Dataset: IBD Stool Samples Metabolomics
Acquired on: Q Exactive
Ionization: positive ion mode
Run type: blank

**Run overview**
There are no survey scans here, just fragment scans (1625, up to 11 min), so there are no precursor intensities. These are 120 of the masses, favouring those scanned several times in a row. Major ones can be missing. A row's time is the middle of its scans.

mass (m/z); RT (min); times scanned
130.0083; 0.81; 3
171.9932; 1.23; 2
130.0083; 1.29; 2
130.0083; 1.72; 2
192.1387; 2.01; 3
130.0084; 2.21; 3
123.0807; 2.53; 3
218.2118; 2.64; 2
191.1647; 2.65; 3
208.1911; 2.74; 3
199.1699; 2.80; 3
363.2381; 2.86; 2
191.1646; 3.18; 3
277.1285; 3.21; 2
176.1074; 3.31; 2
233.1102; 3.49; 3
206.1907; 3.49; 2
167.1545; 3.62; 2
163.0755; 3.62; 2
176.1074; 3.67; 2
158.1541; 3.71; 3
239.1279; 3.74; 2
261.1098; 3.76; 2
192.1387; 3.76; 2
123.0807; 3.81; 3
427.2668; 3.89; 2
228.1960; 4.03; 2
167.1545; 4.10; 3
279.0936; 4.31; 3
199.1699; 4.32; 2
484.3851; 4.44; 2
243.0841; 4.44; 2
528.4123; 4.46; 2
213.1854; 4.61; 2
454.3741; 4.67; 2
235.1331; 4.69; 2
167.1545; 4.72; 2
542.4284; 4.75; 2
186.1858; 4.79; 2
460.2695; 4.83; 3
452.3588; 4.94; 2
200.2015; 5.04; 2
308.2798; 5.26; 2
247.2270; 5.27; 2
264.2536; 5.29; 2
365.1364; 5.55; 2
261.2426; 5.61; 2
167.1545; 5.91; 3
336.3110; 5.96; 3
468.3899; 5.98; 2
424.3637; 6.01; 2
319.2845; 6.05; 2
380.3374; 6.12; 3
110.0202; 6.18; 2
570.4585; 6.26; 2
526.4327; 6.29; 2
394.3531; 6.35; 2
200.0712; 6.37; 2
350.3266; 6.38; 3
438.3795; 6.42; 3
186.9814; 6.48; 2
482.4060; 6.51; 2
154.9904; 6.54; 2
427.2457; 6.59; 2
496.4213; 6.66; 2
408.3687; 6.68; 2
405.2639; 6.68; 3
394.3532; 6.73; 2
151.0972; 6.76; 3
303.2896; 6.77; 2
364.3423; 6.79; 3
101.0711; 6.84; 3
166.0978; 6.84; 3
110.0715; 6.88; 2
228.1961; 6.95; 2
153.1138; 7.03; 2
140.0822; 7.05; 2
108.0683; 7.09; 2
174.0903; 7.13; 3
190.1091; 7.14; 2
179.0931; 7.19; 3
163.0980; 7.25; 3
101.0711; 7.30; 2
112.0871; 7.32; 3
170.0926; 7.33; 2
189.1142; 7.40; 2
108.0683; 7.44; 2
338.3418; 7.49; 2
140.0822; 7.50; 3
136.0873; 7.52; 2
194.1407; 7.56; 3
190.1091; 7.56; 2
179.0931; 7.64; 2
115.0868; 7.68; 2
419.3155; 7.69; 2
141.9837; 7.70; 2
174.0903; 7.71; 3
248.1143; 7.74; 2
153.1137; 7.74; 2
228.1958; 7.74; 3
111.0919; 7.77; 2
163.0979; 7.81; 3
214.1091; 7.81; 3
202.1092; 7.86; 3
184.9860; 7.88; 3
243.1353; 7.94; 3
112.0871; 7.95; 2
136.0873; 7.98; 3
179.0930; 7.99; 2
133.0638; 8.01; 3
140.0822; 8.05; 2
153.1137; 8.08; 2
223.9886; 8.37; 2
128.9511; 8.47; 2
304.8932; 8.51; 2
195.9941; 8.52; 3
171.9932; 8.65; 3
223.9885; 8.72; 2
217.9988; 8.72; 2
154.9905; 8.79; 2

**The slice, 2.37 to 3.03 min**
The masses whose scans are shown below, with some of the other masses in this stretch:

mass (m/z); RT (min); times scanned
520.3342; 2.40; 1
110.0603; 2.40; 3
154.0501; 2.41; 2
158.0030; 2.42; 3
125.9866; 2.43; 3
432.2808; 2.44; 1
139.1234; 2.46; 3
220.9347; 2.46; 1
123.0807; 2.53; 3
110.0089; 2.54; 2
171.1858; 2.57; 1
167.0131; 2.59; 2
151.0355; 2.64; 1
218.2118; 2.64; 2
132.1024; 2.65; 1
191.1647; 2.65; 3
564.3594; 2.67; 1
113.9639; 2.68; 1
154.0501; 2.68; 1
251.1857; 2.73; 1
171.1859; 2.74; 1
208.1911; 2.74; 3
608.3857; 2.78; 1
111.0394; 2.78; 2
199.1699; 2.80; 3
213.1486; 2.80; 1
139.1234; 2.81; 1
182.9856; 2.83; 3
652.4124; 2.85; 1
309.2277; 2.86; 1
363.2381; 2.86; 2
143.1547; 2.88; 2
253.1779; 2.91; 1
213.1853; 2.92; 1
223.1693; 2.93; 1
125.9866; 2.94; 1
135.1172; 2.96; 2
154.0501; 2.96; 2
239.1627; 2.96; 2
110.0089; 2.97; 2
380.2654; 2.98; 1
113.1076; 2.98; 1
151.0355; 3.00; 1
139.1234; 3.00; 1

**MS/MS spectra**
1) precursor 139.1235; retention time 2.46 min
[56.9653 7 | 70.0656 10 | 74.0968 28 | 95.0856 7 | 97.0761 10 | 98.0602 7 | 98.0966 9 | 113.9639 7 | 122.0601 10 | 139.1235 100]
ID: Best ion formula, uncertain: C8H15N2+. The call may need more than this one scan.

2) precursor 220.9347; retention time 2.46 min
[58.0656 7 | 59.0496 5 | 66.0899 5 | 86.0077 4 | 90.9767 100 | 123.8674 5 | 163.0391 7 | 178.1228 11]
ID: Likely inorganic or metal-containing ion. This scan alone may not settle the call. Estimated probability 0.78.

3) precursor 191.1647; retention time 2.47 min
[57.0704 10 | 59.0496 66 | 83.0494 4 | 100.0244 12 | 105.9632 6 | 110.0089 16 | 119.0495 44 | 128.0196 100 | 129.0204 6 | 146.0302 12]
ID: C10H23O3+; most likely C10H22O3 as [M+H]+. No structure assigned. Some main peaks are unassigned, so the spectrum may be mixed.

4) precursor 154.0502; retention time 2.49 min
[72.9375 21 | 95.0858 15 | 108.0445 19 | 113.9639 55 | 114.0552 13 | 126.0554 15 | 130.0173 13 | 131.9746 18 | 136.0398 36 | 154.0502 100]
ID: C7H8NO3+; most likely C7H7NO3 as [M+H]+. No structure assigned.

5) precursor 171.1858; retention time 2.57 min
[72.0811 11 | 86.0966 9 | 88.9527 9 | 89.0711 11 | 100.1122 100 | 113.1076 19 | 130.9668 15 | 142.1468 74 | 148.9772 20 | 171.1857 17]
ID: C10H23N2+; most likely C10H22N2 as [M+H]+. No structure assigned. Estimated probability 0.88.
Peaks: 72.0811 C4H10N+ (C6H13N lost); 86.0966 C5H12N+ (C5H11N lost); 100.1122 C6H14N+ (C4H9N lost); 113.1076 C6H13N2+ (C4H10 lost); 171.1857 precursor
Structure candidates for C10H22N2 [M+H]+, most likely first: N,N,N',N'-tetraethylethene-1,2-diamine, CCN(C=CN(CC)CC)CC: 0.17; other: 0.83

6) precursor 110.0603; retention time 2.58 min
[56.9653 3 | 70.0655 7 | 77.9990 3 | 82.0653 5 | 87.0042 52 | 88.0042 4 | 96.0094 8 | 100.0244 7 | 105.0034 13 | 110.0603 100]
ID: The ion is C6H8NO+. This scan alone may not settle the call.

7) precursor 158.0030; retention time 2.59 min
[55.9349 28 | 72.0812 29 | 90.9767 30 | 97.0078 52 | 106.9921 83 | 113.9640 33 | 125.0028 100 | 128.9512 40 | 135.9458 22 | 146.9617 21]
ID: No annotation.

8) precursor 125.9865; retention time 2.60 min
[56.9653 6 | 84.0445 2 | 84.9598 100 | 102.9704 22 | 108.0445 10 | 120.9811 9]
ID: Probably not a sample metabolite as such: calcium adduct ion, CaC3H4NO2+. Estimated probability 0.65.

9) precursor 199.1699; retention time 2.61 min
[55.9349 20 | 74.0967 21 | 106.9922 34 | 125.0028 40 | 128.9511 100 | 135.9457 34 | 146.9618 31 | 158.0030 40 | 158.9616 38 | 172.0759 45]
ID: C12H23O2+; most likely C12H22O2 as [M+H]+. No structure assigned. Some main peaks are unassigned, so the spectrum may be mixed.

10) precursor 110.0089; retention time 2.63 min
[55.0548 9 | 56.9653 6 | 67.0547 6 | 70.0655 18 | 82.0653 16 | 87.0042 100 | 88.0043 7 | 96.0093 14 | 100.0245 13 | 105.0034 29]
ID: Probably not a sample metabolite as such: magnesium adduct ion, MgC3H4NO2+. Estimated probability 0.94.

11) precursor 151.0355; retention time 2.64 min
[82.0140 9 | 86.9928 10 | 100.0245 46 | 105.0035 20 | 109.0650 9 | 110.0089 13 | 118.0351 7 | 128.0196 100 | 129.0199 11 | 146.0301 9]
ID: Probably not a sample metabolite as such: magnesium adduct ion, MgC5H7N2O2+. Estimated probability 0.79.

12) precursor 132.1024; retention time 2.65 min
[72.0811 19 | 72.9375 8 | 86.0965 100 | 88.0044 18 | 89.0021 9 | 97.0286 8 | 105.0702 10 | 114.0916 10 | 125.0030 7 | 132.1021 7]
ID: C6H14NO2+; most likely C6H13NO2 as [M+H]+. No structure assigned. Estimated probability 0.92. Likely class: Carboxylic acids and derivatives. This scan alone may not settle the call.
Peaks: 72.0811 C4H10N+ (C2H4O2 lost); 86.0965 C5H12N+ (CH2O2 lost); 114.0916 C6H12NO+ (H2O lost); 132.1021 precursor
Structure candidates for C6H13NO2 [M+H]+, most likely first: Leucine, CC(C)CC(N)C(=O)O: 0.45; Isoleucine, CCC(C)C(N)C(=O)O: 0.07; Norleucine, CCCCC(N)C(=O)O: 0.03; other: 0.45

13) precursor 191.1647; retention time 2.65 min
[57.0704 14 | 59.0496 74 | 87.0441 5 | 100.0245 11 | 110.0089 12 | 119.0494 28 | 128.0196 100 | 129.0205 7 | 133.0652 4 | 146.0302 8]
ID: C10H23O3+; most likely C10H22O3 as [M+H]+. No structure assigned. Some main peaks are unassigned, so the spectrum may be mixed.

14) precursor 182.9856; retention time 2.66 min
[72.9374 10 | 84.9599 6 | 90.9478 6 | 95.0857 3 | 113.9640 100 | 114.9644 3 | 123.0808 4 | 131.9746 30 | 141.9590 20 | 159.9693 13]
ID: Likely inorganic or metal-containing ion. Estimated probability 0.80.

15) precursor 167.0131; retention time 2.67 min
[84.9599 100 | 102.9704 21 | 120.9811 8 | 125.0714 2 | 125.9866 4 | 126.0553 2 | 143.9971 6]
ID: Likely inorganic or metal-containing ion. Estimated probability 0.80.

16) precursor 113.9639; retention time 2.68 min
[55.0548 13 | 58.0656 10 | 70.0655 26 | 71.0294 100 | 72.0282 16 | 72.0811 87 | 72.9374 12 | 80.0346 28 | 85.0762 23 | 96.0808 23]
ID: No annotation.

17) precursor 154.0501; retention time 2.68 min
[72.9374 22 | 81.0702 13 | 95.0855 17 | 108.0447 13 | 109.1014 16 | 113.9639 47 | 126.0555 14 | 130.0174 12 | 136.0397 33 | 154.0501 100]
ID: C7H8NO3+; most likely C7H7NO3 as [M+H]+. No structure assigned.

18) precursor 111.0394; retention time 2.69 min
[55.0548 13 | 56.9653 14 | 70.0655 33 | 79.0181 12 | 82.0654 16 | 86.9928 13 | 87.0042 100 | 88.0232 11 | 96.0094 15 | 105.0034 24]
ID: Unknown.

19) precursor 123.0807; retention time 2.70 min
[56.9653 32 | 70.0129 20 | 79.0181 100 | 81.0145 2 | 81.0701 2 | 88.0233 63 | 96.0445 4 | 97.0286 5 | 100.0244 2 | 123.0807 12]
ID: C8H11O+; most likely C8H10O as [M+H]+. No structure assigned. Some main peaks are unassigned, so the spectrum may be mixed.

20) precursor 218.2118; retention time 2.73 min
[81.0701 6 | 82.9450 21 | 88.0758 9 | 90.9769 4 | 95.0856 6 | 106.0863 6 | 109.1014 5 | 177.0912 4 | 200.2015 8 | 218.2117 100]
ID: The ion is C12H28NO2+. Estimated probability 0.98.
Peaks: 81.0701 C6H9+; 95.0856 C7H11+; 109.1014 C8H13+; 200.2015 C12H26NO+ (H2O lost); 218.2117 precursor

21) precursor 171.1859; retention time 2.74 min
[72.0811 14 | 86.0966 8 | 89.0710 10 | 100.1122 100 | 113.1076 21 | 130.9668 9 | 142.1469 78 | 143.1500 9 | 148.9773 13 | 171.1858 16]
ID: C10H23N2+; most likely C10H22N2 as [M+H]+. No structure assigned. Estimated probability 0.88.
Peaks: 72.0811 C4H10N+ (C6H13N lost); 86.0966 C5H12N+ (C5H11N lost); 100.1122 C6H14N+ (C4H9N lost); 113.1076 C6H13N2+ (C4H10 lost); 171.1858 precursor
Structure candidates for C10H22N2 [M+H]+, most likely first: N,N,N',N'-tetraethylethene-1,2-diamine, CCN(C=CN(CC)CC)CC: 0.17; other: 0.83

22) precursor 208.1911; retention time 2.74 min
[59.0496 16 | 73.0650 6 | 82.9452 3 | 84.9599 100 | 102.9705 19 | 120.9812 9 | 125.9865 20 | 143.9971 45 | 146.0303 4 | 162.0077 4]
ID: Best ion formula, uncertain: C10H26NO3+. The call may need more than this one scan. Some main peaks are unassigned, so the spectrum may be mixed.

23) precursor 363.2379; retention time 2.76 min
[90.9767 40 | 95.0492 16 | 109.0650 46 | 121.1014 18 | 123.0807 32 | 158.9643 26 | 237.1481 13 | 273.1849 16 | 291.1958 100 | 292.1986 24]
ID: C18H35O7+; most likely C18H34O7 as [M+H]+. No structure assigned. Estimated probability 0.78.
Peaks: 95.0492 C6H7O+; 109.0650 C7H9O+; 121.1014 C9H13+; 123.0807 C8H11O+; 273.1849 C18H25O2+; 291.1958 C18H27O3+

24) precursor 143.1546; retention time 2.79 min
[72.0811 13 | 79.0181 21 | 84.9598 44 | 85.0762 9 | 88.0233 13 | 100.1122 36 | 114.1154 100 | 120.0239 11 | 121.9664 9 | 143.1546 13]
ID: C8H19N2+; most likely C8H18N2 as [M+H]+. No structure assigned. Estimated probability 0.74.
Peaks: 72.0811 C4H10N+ (C4H9N lost); 85.0762 C4H9N2+ (C4H10 lost); 100.1122 C6H14N+ (C2H5N lost); 143.1546 precursor

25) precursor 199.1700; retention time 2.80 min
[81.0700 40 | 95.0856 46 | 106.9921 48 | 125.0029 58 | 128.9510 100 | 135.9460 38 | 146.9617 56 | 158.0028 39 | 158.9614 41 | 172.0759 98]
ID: C12H23O2+; most likely C12H22O2 as [M+H]+. No structure assigned. Some main peaks are unassigned, so the spectrum may be mixed.

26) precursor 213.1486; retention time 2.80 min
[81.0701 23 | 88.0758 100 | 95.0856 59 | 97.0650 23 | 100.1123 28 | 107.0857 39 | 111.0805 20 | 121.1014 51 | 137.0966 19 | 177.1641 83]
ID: The ion is C12H21O3+. Estimated probability 1.00.
Peaks: 81.0701 C6H9+; 95.0856 C7H11+; 97.0650 C6H9O+; 107.0857 C8H11+; 111.0805 C7H11O+; 121.1014 C9H13+ (C3H8O3 lost); 137.0966 C9H13O+ (C3H8O2 lost)

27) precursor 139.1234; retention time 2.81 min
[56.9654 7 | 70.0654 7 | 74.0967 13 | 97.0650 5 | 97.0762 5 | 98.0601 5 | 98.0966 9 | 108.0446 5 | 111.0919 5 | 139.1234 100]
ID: Best ion formula, uncertain: C8H15N2+. The call may need more than this one scan.

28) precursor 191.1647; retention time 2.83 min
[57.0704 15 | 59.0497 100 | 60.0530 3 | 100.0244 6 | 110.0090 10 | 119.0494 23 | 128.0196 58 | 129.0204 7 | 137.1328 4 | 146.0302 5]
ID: C10H23O3+; most likely C10H22O3 as [M+H]+. No structure assigned. Estimated probability 0.90.
Peaks: 57.0704 C4H9+; 59.0497 C3H7O+; 137.1328 C10H17+ (3 H2O lost)
Structure candidates for C10H22O3 [M+H]+, most likely first: 1-(1-butoxypropan-2-yloxy)propan-2-ol, CCCCOCC(C)OCC(C)O: 0.27; 2-(2-butoxypropoxy)propan-1-ol, CCCCOC(C)COC(C)CO: 0.05; 3-(3-butoxypropoxy)propan-1-ol, CCCCOCCCOCCCO (in silico): 0.03; 1-(2-butoxypropoxy)propan-2-ol, CCCCOC(C)COCC(C)O: 0.03; other: 0.62

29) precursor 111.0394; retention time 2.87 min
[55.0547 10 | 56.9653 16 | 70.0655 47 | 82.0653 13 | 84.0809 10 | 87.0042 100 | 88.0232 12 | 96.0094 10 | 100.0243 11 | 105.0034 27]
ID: Not annotated.

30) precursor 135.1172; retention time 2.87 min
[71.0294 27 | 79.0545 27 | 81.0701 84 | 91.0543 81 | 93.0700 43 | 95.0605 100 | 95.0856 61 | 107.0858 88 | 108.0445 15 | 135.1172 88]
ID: Tentatively Carveol, C=C(C)C1CC=C(C)C(O)C1 (C10H16O, [M+H-H2O]+). Estimated probability 0.51.
Peaks: 79.0545 C6H7+ (C4H8 lost); 81.0701 C6H9+ (C4H6 lost); 91.0543 C7H7+ (C3H8 lost); 93.0700 C7H9+ (C3H6 lost); 95.0856 C7H11+ (C3H4 lost); 107.0858 C8H11+ (C2H4 lost); 135.1172 precursor
Structure candidates for C10H16O [M+H-H2O]+, most likely first: Carveol, C=C(C)C1CC=C(C)C(O)C1: 0.51; Perillyl alcohol, C=C(C)C1CC=C(CO)CC1: 0.05; other: 0.44

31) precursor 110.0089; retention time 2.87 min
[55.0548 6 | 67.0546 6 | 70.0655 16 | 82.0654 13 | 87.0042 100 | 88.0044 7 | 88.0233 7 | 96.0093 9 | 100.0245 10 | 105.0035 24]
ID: Probably not a sample metabolite as such: magnesium adduct ion, MgC3H4NO2+. Estimated probability 0.94.

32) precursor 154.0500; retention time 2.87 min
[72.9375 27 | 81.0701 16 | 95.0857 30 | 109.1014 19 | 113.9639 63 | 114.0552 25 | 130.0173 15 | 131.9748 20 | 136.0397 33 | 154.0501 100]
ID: C7H8NO3+; most likely C7H7NO3 as [M+H]+. No structure assigned.

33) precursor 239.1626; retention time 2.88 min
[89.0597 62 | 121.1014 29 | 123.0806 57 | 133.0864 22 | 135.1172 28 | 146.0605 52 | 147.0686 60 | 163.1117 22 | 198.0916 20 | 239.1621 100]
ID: Low-mass fragments fit 163.1117 C11H15O+, 135.1172 C10H15+, 133.0864 C6H13O3+, 123.0806 C8H11O+, 121.1014 C9H13+, 89.0597 C4H9O2+.

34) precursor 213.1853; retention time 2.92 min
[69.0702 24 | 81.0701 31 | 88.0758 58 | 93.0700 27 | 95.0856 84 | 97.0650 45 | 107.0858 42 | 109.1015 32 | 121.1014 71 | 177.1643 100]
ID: C13H25O2+; most likely C13H24O2 as [M+H]+. No structure assigned. Estimated probability 0.85.
Peaks: 69.0702 C5H9+; 81.0701 C6H9+; 93.0700 C7H9+; 95.0856 C7H11+; 97.0650 C6H9O+; 107.0858 C8H11+; 109.1015 C8H13+; 177.1643 C13H21+ (2 H2O lost)

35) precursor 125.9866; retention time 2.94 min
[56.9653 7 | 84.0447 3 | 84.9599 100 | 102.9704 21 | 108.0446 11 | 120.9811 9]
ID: Probably not a sample metabolite as such: calcium adduct ion, CaC3H4NO2+. Estimated probability 0.65.

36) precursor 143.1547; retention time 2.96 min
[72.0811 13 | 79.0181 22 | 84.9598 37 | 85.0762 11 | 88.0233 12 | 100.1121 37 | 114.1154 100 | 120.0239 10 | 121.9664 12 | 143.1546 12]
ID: C8H19N2+; most likely C8H18N2 as [M+H]+. No structure assigned. Estimated probability 0.74.
Peaks: 72.0811 C4H10N+ (C4H9N lost); 85.0762 C4H9N2+ (C4H10 lost); 100.1121 C6H14N+ (C2H5N lost); 143.1546 precursor

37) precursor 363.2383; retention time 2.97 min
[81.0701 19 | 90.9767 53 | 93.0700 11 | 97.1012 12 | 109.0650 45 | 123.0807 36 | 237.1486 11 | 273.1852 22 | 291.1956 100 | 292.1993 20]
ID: C18H35O7+; most likely C18H34O7 as [M+H]+. No structure assigned. Estimated probability 0.78.
Peaks: 81.0701 C6H9+; 93.0700 C7H9+; 97.1012 C7H13+; 109.0650 C7H9O+; 123.0807 C8H11O+; 273.1852 C18H25O2+; 291.1956 C18H27O3+

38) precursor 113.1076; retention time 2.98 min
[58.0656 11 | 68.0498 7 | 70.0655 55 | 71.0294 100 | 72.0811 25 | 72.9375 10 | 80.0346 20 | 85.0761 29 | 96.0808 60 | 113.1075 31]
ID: C6H13N2+; most likely C6H12N2 as [M+H]+. No structure assigned. Estimated probability 0.90.
Peaks: 58.0656 C3H8N+ (C3H5N lost); 68.0498 C4H6N+ (C2H7N lost); 70.0655 C4H8N+ (C2H5N lost); 72.0811 C4H10N+ (C2H3N lost); 85.0761 C4H9N2+ (C2H4 lost); 96.0808 C6H10N+ (NH3 lost); 113.1075 precursor

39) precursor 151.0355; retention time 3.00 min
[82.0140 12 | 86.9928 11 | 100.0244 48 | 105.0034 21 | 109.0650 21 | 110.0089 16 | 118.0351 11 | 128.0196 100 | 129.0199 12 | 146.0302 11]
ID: Probably not a sample metabolite as such: magnesium adduct ion, MgC5H7N2O2+. Estimated probability 0.79.

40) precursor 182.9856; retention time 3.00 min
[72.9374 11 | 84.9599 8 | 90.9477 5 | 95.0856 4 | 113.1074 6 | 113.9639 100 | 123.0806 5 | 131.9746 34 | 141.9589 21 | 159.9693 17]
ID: Likely inorganic or metal-containing ion. Estimated probability 0.80.

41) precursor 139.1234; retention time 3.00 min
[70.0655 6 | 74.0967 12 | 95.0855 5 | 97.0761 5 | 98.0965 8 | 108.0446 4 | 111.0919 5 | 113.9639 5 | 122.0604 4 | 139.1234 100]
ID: Best ion formula, uncertain: C8H15N2+. This scan alone may not settle the call. Estimated probability 0.80.
Peaks: 70.0655 C4H8N+ (C4H7N lost); 74.0967 C4H12N+ (C4H3N lost); 95.0855 C7H11+ (CH4N2 lost); 97.0761 C5H9N2+ (C3H6 lost); 98.0965 C6H12N+ (C2H3N lost); 111.0919 C6H11N2+ (C2H4 lost); 139.1234 precursor

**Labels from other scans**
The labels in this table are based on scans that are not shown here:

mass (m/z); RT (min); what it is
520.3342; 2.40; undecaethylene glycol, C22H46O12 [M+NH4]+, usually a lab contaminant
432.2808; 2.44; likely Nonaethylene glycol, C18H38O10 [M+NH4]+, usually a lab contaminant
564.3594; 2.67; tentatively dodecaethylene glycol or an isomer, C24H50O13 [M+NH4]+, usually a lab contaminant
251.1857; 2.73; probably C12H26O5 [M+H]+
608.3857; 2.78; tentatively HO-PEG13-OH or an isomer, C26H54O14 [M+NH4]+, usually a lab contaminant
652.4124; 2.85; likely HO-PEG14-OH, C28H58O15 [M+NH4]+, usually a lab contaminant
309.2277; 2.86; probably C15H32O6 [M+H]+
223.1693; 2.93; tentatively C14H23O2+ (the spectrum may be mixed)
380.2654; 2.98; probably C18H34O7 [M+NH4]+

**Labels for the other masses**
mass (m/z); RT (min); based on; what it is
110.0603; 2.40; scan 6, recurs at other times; probably C6H8NO+ (perhaps background, or a peak's tail)
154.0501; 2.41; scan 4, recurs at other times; probably C7H7NO3 [M+H]+ (perhaps background, or a peak's tail)
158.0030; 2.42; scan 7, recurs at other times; unassigned (perhaps background, or a peak's tail)
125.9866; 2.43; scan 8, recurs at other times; probably a calcium adduct ion (perhaps background, or a peak's tail)
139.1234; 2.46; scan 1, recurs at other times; tentatively C8H15N2+ (perhaps background, or a peak's tail)
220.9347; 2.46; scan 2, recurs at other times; probably an inorganic or metal-containing ion (perhaps background, or a peak's tail)
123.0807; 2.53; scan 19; probably C8H10O [M+H]+ (the spectrum may be mixed)
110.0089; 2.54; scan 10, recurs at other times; probably a magnesium adduct ion (perhaps background, or a peak's tail)
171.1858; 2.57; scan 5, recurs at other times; probably C10H22N2 [M+H]+ (perhaps background, or a peak's tail)
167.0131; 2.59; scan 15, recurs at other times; probably an inorganic or metal-containing ion (perhaps background, or a peak's tail)
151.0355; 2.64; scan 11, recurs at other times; probably a magnesium adduct ion (perhaps background, or a peak's tail)
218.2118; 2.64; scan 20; C12H28NO2+
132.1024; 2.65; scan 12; probably C6H13NO2 [M+H]+
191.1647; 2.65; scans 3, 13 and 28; probably C10H22O3 [M+H]+ (the spectrum may be mixed)
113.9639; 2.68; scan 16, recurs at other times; unassigned (perhaps background, or a peak's tail)
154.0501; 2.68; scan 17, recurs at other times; probably C7H7NO3 [M+H]+ (perhaps background, or a peak's tail)
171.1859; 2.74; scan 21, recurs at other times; probably C10H22N2 [M+H]+ (perhaps background, or a peak's tail)
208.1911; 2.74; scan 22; tentatively C10H26NO3+ (the spectrum may be mixed)
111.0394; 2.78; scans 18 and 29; unassigned
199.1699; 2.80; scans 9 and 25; probably C12H22O2 [M+H]+ (the spectrum may be mixed)
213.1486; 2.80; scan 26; C12H21O3+
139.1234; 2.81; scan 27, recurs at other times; tentatively C8H15N2+ (perhaps background, or a peak's tail)
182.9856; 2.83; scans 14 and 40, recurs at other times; probably an inorganic or metal-containing ion (perhaps background, or a peak's tail)
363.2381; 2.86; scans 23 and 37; probably C18H34O7 [M+H]+
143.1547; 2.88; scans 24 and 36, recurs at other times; probably C8H18N2 [M+H]+ (perhaps background, or a peak's tail)
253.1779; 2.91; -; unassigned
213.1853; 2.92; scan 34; probably C13H24O2 [M+H]+
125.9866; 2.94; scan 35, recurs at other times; probably a calcium adduct ion (perhaps background, or a peak's tail)
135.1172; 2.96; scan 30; tentatively Carveol, C10H16O [M+H-H2O]+
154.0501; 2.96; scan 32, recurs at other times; probably C7H7NO3 [M+H]+ (perhaps background, or a peak's tail)
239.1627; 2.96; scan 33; unassigned
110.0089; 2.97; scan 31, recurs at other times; probably a magnesium adduct ion (perhaps background, or a peak's tail)
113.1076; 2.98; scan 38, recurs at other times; probably C6H12N2 [M+H]+ (perhaps background, or a peak's tail)
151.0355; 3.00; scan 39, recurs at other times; probably a magnesium adduct ion (perhaps background, or a peak's tail)
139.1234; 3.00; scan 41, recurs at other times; tentatively C8H15N2+ (perhaps background, or a peak's tail)